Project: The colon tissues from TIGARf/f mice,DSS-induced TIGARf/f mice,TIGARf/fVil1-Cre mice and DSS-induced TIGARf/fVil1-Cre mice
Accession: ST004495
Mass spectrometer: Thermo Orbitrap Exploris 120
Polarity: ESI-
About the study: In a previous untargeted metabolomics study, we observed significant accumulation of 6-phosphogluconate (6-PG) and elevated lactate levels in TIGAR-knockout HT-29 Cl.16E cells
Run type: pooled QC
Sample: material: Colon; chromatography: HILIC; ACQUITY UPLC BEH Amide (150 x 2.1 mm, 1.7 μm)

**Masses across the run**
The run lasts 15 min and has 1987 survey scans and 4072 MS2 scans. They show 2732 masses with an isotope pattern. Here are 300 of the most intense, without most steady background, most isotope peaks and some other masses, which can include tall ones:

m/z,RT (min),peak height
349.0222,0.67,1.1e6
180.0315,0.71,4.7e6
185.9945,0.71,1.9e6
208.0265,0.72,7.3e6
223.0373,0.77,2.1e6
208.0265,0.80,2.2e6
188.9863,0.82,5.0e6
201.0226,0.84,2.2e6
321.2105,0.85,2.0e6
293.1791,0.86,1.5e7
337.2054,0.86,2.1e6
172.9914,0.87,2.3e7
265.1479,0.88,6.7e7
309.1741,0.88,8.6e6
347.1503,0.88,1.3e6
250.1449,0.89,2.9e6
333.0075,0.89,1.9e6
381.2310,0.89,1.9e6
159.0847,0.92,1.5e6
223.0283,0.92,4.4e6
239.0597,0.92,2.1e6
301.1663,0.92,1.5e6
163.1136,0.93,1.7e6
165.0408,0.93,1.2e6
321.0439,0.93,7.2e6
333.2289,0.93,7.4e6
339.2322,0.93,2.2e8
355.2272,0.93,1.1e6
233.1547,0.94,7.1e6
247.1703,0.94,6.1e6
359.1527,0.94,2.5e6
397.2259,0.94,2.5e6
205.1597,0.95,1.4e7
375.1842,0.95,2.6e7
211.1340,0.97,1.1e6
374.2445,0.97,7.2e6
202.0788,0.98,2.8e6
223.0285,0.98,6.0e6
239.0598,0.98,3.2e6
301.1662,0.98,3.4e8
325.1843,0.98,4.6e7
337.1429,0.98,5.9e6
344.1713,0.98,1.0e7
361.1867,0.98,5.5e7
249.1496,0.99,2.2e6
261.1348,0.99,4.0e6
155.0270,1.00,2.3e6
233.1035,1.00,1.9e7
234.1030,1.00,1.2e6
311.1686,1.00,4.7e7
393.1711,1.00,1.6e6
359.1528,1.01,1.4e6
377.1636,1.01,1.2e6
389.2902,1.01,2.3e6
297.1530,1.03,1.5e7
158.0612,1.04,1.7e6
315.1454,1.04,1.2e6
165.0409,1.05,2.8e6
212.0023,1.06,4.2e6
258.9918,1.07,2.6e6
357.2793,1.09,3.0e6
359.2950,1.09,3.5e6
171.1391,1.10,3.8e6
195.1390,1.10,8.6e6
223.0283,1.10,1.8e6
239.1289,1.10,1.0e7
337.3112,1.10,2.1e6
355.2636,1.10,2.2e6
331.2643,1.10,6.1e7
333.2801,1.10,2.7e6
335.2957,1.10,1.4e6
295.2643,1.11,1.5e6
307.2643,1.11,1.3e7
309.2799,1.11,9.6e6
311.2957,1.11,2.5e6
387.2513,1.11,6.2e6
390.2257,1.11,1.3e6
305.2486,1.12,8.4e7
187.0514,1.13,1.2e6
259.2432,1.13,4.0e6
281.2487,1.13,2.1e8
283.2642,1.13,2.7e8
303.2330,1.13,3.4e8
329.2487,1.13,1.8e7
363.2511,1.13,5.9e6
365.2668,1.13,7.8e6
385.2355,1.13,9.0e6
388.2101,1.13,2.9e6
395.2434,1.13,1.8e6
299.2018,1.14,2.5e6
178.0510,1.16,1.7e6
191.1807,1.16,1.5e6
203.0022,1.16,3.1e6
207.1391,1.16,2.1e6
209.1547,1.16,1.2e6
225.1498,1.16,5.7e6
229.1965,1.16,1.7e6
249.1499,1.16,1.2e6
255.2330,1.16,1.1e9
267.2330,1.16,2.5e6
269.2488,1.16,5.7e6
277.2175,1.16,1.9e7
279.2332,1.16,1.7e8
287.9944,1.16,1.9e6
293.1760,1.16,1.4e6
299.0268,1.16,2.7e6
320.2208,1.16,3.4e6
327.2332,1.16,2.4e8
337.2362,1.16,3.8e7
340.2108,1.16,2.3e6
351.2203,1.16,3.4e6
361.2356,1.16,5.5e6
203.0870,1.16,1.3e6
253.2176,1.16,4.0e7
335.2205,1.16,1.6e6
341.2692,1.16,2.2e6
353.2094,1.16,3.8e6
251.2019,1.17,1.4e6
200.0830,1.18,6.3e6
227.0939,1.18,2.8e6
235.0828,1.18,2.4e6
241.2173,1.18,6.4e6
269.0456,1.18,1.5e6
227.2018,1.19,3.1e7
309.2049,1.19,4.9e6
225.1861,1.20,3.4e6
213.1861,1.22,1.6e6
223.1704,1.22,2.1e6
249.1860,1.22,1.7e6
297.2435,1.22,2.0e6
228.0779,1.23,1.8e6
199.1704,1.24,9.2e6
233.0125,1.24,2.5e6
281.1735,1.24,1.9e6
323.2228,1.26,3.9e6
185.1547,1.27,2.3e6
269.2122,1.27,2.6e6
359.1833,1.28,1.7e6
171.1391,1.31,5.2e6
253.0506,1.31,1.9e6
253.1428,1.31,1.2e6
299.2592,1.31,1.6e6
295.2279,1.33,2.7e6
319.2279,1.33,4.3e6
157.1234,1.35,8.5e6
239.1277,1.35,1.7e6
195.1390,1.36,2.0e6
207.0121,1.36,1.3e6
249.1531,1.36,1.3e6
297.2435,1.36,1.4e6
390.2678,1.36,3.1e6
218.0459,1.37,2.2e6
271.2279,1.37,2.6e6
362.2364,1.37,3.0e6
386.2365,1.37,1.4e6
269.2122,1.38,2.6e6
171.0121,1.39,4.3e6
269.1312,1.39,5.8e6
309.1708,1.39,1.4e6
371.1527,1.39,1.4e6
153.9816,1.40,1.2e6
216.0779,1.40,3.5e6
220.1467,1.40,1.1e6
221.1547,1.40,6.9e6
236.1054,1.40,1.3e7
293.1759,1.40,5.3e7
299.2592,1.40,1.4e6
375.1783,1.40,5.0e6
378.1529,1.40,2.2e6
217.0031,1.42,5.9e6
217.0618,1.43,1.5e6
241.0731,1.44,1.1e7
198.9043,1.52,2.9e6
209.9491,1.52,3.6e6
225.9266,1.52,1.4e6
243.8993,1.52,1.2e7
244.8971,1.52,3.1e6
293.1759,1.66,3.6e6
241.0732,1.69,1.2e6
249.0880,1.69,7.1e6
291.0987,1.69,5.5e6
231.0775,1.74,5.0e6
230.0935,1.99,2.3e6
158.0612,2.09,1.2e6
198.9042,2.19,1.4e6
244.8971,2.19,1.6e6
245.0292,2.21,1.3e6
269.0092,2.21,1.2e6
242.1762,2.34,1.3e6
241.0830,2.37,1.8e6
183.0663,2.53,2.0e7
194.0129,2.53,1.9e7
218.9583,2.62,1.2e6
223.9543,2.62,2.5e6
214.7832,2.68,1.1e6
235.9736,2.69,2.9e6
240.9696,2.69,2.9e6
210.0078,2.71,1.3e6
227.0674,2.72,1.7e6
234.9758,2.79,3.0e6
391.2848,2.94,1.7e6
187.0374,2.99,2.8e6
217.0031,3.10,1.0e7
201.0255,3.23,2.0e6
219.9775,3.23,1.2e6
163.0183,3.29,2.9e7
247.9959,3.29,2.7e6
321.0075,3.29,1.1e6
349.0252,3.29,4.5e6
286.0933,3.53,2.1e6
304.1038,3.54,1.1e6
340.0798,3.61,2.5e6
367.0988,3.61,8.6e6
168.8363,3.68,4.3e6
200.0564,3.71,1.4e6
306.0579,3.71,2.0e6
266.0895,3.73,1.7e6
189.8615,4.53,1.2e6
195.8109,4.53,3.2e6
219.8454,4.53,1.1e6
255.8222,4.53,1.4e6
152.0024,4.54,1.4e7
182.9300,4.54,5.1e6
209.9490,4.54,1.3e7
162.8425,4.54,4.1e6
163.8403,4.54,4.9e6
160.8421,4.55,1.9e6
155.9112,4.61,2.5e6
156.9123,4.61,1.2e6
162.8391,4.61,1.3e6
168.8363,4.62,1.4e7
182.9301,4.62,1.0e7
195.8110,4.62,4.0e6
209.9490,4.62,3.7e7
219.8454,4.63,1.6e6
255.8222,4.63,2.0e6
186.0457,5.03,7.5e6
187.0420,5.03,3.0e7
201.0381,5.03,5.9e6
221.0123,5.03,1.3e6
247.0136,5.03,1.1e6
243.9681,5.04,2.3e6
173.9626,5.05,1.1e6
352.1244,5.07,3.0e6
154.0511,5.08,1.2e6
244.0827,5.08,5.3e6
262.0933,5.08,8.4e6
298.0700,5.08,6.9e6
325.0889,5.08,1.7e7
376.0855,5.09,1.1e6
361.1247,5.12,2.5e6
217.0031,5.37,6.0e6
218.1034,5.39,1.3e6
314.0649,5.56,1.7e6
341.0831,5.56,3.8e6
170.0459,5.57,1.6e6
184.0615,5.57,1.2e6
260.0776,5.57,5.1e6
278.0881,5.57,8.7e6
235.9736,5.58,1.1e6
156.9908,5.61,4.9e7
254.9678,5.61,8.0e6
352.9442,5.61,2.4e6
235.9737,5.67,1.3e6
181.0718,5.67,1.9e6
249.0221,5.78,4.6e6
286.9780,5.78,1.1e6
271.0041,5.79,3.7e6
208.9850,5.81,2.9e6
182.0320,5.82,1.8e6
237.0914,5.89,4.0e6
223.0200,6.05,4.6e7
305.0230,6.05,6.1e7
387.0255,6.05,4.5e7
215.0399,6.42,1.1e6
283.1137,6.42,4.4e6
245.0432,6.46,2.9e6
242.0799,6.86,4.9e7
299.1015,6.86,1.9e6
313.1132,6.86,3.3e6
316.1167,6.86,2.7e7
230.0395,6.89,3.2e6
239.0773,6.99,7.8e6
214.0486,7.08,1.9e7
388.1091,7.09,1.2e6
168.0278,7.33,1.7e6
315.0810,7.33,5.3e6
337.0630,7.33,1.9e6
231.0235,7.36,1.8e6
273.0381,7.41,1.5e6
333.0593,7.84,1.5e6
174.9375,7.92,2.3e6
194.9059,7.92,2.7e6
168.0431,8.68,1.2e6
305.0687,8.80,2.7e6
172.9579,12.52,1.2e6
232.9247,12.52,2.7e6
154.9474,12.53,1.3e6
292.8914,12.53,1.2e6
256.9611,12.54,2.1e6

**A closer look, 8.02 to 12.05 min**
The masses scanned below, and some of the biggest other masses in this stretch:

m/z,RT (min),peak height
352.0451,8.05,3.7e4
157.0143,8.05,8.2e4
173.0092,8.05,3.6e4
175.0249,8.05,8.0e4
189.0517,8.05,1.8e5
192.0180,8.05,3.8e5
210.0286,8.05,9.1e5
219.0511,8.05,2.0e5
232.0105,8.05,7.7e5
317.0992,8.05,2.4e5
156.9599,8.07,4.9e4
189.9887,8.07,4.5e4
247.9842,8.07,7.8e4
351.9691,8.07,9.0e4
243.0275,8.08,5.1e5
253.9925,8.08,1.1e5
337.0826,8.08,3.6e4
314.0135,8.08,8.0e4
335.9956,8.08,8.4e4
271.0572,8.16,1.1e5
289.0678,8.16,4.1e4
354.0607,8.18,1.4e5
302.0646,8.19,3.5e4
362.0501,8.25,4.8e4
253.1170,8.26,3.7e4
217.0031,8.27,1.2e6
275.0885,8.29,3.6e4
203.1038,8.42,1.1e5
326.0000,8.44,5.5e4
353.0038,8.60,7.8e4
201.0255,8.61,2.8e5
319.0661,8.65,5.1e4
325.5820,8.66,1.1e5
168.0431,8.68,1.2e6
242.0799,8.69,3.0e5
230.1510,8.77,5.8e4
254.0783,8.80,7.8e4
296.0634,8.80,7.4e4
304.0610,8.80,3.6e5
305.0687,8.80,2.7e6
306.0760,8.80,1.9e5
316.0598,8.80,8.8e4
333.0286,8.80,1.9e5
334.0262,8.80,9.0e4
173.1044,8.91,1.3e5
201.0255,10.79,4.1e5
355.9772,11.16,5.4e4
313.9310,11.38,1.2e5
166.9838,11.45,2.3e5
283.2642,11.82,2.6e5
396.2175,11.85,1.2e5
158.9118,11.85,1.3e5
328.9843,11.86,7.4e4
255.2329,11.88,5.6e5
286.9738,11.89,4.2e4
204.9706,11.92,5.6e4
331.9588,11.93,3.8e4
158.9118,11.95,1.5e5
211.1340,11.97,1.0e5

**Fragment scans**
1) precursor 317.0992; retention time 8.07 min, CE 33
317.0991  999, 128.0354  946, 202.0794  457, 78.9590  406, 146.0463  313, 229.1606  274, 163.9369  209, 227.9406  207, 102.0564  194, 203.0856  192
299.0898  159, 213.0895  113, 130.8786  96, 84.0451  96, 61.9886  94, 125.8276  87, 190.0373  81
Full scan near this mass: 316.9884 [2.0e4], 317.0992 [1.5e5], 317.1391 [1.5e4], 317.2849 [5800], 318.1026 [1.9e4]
Ion formula probably C12H17N2O8-.

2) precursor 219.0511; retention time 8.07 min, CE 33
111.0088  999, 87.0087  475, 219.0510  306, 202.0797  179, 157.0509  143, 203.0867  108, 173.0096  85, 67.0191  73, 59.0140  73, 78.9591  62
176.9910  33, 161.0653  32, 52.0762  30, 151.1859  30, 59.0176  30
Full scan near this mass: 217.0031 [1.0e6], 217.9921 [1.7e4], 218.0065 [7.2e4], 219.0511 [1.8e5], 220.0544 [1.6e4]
Likely formula C8H12O7 ([M-H]-, ion C8H11O7-).
Peak assignments: 59.0140 = C2H3O2-; 67.0191 = C4H3O-; 87.0087 = C3H3O3-; 111.0088 = C5H3O3-; 157.0509 = C7H9O4- (loss of CH2O3); 173.0096 = C6H5O6- (loss of C2H6O); 219.0510 = C8H11O7- precursor

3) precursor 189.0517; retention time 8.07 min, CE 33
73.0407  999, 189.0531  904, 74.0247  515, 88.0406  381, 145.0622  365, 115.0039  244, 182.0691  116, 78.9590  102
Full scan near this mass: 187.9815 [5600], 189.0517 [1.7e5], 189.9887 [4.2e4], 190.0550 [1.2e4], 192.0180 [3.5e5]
[M-H]- of C6H10N2O5; probably Glycyl-dl-aspartic acid, NCC(=O)NC(CC(=O)O)C(=O)O or a near isomer. Likely class: Carboxylic acids and derivatives.
Peak assignments: 73.0407 = C2H5N2O-; 74.0247 = C2H4NO2-; 88.0406 = C3H6NO2-; 115.0039 = C4H3O4- (loss of C2H6N2O); 145.0622 = C5H9N2O3- (loss of CO2); 189.0531 = C6H9N2O5- precursor

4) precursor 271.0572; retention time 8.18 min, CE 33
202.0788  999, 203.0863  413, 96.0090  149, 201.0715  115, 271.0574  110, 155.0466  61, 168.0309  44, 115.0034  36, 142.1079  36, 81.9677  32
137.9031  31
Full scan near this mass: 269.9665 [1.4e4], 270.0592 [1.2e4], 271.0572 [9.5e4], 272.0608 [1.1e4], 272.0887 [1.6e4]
Small ions: 155.0466 C6H7N2O3-, 96.0090 C4H2NO2-.

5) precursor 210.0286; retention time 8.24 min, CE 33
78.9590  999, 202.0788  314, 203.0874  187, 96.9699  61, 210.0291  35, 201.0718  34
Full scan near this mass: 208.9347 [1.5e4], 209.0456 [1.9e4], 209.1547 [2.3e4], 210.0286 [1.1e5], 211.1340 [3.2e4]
Ion formula C4H9N3O5P-; adduct and structure open.
Peak assignments: 78.9590 = O3P-; 96.9699 = H2O4P-; 210.0291 = C4H9N3O5P- precursor

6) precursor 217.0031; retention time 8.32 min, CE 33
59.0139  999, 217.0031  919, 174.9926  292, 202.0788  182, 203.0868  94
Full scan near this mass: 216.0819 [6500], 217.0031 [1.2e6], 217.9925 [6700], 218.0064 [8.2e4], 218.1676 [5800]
Mass differences fit C2H2O to 174.9926. Small ions: 59.0139 C2H3O2-. Formula candidates: C4H11O6P2- 0.17.

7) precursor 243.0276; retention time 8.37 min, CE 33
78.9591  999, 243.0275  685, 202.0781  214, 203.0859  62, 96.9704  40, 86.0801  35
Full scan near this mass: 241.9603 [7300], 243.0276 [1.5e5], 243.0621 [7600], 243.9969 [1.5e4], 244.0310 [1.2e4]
Likely formula C6H13O8P ([M-H]-, ion C6H12O8P-).
Peak assignments: 78.9591 = O3P-; 96.9704 = H2O4P-; 243.0275 = C6H12O8P- precursor

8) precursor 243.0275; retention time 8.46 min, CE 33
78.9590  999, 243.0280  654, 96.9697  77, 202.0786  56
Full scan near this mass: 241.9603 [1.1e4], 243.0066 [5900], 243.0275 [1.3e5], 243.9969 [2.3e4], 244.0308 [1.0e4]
Likely formula C6H13O8P ([M-H]-, ion C6H12O8P-).
Peak assignments: 78.9590 = O3P-; 96.9697 = H2O4P-; 243.0280 = C6H12O8P- precursor

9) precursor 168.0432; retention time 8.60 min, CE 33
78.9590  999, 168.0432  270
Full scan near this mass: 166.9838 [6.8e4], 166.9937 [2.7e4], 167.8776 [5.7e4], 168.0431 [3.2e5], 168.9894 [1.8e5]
Likely formula C4H12NO4P ([M-H]-, ion C4H11NO4P-). Likely class: Organic phosphoric acids and derivatives.
Structure candidates for C4H12NO4P [M-H]-, most likely first: Demanyl phosphate, CN(C)CCOP(=O)(O)O (0.38); 3-aminobutan-2-yl dihydrogen phosphate, CC(N)C(C)OP(=O)(O)O (0.08); other (0.54)
Peak assignments: 78.9590 = O3P- (loss of C4H11NO); 168.0432 = C4H11NO4P- precursor

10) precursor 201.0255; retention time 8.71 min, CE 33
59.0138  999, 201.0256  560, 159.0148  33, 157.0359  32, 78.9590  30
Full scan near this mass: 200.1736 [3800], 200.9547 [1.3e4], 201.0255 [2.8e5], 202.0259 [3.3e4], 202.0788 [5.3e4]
Formula candidates: C5H13O4S2- 0.12.

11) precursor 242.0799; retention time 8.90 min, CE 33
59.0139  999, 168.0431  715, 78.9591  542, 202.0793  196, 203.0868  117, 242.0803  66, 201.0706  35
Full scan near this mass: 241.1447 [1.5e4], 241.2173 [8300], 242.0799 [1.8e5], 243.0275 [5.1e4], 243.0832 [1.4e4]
Ion formula C7H17NO6P-; adduct and structure open.
Peak assignments: 59.0139 = C2H3O2-; 78.9591 = O3P-; 168.0431 = C4H11NO4P- (loss of C3H6O2); 242.0803 = C7H17NO6P- precursor

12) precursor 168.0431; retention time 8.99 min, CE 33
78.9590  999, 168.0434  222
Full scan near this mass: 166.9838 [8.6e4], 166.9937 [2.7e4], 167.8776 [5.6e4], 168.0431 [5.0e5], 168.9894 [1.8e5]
Likely formula C4H12NO4P ([M-H]-, ion C4H11NO4P-).
Structure candidates for C4H12NO4P [M-H]-, most likely first: Demanyl phosphate, CN(C)CCOP(=O)(O)O (0.38); 3-aminobutan-2-yl dihydrogen phosphate, CC(N)C(C)OP(=O)(O)O (0.07); other (0.55)
Peak assignments: 78.9590 = O3P- (loss of C4H11NO); 168.0434 = C4H11NO4P- precursor

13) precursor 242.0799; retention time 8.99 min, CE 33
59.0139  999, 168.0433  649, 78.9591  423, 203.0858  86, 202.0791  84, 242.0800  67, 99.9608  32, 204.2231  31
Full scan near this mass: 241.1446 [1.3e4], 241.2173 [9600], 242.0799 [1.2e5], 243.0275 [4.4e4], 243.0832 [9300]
Ion formula C7H17NO6P-; adduct and structure open.
Peak assignments: 59.0139 = C2H3O2-; 78.9591 = O3P-; 168.0433 = C4H11NO4P- (loss of C3H6O2); 242.0800 = C7H17NO6P- precursor

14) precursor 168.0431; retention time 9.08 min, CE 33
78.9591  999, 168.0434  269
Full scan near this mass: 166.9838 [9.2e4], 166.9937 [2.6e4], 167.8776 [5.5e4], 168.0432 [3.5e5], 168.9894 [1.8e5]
Likely formula C4H12NO4P ([M-H]-, ion C4H11NO4P-).
Structure candidates for C4H12NO4P [M-H]-, most likely first: Demanyl phosphate, CN(C)CCOP(=O)(O)O (0.38); 3-aminobutan-2-yl dihydrogen phosphate, CC(N)C(C)OP(=O)(O)O (0.08); other (0.54)
Peak assignments: 78.9591 = O3P- (loss of C4H11NO); 168.0434 = C4H11NO4P- precursor

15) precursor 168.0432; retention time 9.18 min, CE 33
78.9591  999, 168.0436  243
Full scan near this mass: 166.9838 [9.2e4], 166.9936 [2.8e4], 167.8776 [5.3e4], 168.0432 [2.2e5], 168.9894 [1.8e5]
Likely formula C4H12NO4P ([M-H]-, ion C4H11NO4P-).
Structure candidates for C4H12NO4P [M-H]-, most likely first: Demanyl phosphate, CN(C)CCOP(=O)(O)O (0.38); 3-aminobutan-2-yl dihydrogen phosphate, CC(N)C(C)OP(=O)(O)O (0.09); other (0.53)
Peak assignments: 78.9591 = O3P- (loss of C4H11NO); 168.0436 = C4H11NO4P- precursor

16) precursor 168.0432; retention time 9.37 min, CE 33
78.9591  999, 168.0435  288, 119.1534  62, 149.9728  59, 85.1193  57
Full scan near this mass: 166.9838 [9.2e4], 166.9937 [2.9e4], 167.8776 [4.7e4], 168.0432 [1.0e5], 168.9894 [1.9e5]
Likely formula C4H12NO4P ([M-H]-, ion C4H11NO4P-).
Structure candidates for C4H12NO4P [M-H]-, most likely first: Demanyl phosphate, CN(C)CCOP(=O)(O)O (0.38); 3-aminobutan-2-yl dihydrogen phosphate, CC(N)C(C)OP(=O)(O)O (0.08); other (0.54)
Peak assignments: 78.9591 = O3P- (loss of C4H11NO); 168.0435 = C4H11NO4P- precursor

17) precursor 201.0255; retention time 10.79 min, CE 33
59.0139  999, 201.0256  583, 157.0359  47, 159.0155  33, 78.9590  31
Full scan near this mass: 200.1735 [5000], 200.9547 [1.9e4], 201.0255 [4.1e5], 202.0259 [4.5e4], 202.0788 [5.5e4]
Formula candidates: C5H13O4S2- 0.10.

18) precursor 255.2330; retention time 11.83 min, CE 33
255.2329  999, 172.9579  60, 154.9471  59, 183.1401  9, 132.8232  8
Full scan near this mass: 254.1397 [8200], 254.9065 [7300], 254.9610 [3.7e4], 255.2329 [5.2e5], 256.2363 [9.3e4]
Ion formula probably C16H31O2-.

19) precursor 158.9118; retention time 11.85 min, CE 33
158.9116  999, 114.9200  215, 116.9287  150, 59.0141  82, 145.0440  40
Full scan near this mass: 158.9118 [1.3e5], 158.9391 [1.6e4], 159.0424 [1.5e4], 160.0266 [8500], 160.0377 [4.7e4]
Reads as inorganic or metal-containing ion.

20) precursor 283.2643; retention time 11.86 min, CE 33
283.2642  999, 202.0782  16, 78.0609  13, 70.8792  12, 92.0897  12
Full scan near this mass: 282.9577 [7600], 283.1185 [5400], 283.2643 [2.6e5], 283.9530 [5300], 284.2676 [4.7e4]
Ion formula C18H35O2-; adduct and structure open.

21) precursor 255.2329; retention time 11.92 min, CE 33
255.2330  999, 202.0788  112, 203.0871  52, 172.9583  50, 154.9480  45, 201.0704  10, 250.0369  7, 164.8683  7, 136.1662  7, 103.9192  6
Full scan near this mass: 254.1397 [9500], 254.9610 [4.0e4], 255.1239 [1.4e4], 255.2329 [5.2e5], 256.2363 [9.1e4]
Likely formula C16H32O2 ([M-H]-, ion C16H31O2-).

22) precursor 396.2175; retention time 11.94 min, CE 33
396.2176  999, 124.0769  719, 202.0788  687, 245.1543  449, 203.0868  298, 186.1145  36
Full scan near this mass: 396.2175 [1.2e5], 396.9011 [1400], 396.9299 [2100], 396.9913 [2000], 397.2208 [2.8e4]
Formula candidates: C24H30NO4- 0.64. Top candidate: [M-H]- of C24H31NO4. Assuming C24H30NO4-: assigned ions: 245.1543 C16H21O2-, 186.1145 C9H16NO3-, 124.0769 C7H10NO-.

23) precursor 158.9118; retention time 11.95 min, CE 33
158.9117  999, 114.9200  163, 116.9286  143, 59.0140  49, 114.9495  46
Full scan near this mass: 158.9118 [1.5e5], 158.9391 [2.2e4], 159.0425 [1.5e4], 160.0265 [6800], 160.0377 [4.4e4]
Reads as inorganic or metal-containing ion.

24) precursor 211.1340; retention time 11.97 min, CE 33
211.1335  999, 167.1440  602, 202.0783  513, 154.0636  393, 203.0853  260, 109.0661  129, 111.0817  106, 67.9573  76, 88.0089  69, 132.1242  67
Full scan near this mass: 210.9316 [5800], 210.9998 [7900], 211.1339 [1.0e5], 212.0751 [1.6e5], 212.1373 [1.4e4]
Likely formula C12H20O3 ([M-H]-, ion C12H19O3-).
Structure candidates for C12H20O3 [M-H]-, most likely first: 3,4-ditert-butyloxolane-2,5-dione, CC(C)(C)C1C(=O)OC(=O)C1C(C)(C)C (0.04); 3,3-bis(2-methylpropyl)oxolane-2,5-dione, CC(C)CC1(CC(C)C)CC(=O)OC1=O (0.04); 3,5-ditert-butyl-5-hydroxyfuran-2-one, CC(C)(C)C1=CC(O)(C(C)(C)C)OC1=O (0.03); other (0.89)
Peak assignments: 109.0661 = C7H9O-; 111.0817 = C7H11O-; 154.0636 = C8H10O3-•; 167.1440 = C11H19O- (loss of CO2); 211.1335 = C12H19O3- precursor

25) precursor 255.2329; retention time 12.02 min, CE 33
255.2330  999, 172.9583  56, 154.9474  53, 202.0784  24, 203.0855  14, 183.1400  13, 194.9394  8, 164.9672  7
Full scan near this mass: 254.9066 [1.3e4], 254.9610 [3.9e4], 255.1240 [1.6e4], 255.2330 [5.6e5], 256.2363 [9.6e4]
Likely formula C16H32O2 ([M-H]-, ion C16H31O2-).

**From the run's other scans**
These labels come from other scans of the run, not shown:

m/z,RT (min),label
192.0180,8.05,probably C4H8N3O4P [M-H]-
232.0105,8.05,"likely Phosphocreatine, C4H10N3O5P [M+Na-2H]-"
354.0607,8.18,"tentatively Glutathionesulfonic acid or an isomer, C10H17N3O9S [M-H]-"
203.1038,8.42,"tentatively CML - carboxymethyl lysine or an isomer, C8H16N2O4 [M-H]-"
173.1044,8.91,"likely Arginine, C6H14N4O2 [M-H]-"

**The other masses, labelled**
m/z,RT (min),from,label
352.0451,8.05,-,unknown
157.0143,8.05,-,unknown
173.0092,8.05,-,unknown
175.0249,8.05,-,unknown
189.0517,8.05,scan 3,"likely Glycyl-dl-aspartic acid or an isomer, C6H10N2O5 [M-H]-"
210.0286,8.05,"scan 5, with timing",probably [M-H]- of the molecule that gives 232.0105 (likely Phosphocreatine)
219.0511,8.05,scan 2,probably C8H12O7 [M-H]-
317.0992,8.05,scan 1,tentatively C12H17N2O8-
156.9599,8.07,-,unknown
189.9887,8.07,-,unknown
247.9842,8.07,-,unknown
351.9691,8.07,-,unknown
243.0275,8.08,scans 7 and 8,probably C6H13O8P [M-H]-
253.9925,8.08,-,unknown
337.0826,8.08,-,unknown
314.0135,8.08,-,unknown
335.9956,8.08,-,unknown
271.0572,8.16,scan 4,unknown
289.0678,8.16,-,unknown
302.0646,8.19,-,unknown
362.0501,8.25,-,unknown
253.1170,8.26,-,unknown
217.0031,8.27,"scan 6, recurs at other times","unknown (perhaps background, or a peak's tail)"
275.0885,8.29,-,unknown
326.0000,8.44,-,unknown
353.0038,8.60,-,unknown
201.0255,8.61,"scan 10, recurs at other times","unknown (perhaps background, or a peak's tail)"
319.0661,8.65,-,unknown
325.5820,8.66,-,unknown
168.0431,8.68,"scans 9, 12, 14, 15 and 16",probably C4H12NO4P [M-H]-
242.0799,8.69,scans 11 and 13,C7H17NO6P-
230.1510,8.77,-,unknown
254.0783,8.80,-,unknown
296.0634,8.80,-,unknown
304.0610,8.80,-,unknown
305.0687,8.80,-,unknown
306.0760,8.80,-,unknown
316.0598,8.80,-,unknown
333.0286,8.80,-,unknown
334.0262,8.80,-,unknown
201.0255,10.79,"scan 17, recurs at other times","unknown (perhaps background, or a peak's tail)"
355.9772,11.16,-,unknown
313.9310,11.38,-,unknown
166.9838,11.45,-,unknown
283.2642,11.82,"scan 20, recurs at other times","probably C18H35O2- (perhaps background, or a peak's tail)"
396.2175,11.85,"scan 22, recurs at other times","unknown (perhaps background, or a peak's tail)"
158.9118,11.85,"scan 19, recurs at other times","probably an inorganic or metal-containing ion (perhaps background, or a peak's tail)"
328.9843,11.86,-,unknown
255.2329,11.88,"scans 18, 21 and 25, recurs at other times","probably C16H32O2 [M-H]- (perhaps background, or a peak's tail)"
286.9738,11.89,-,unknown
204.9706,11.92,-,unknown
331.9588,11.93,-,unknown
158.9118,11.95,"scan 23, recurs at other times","probably an inorganic or metal-containing ion (perhaps background, or a peak's tail)"
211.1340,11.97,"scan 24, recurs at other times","probably C12H20O3 [M-H]- (perhaps background, or a peak's tail)"

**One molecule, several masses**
- At 8.05 min, 2 masses probably come from one molecule, likely Phosphocreatine (C4H10N3O5P): 232.0105 [M+Na-2H]- and 210.0286 [M-H]-.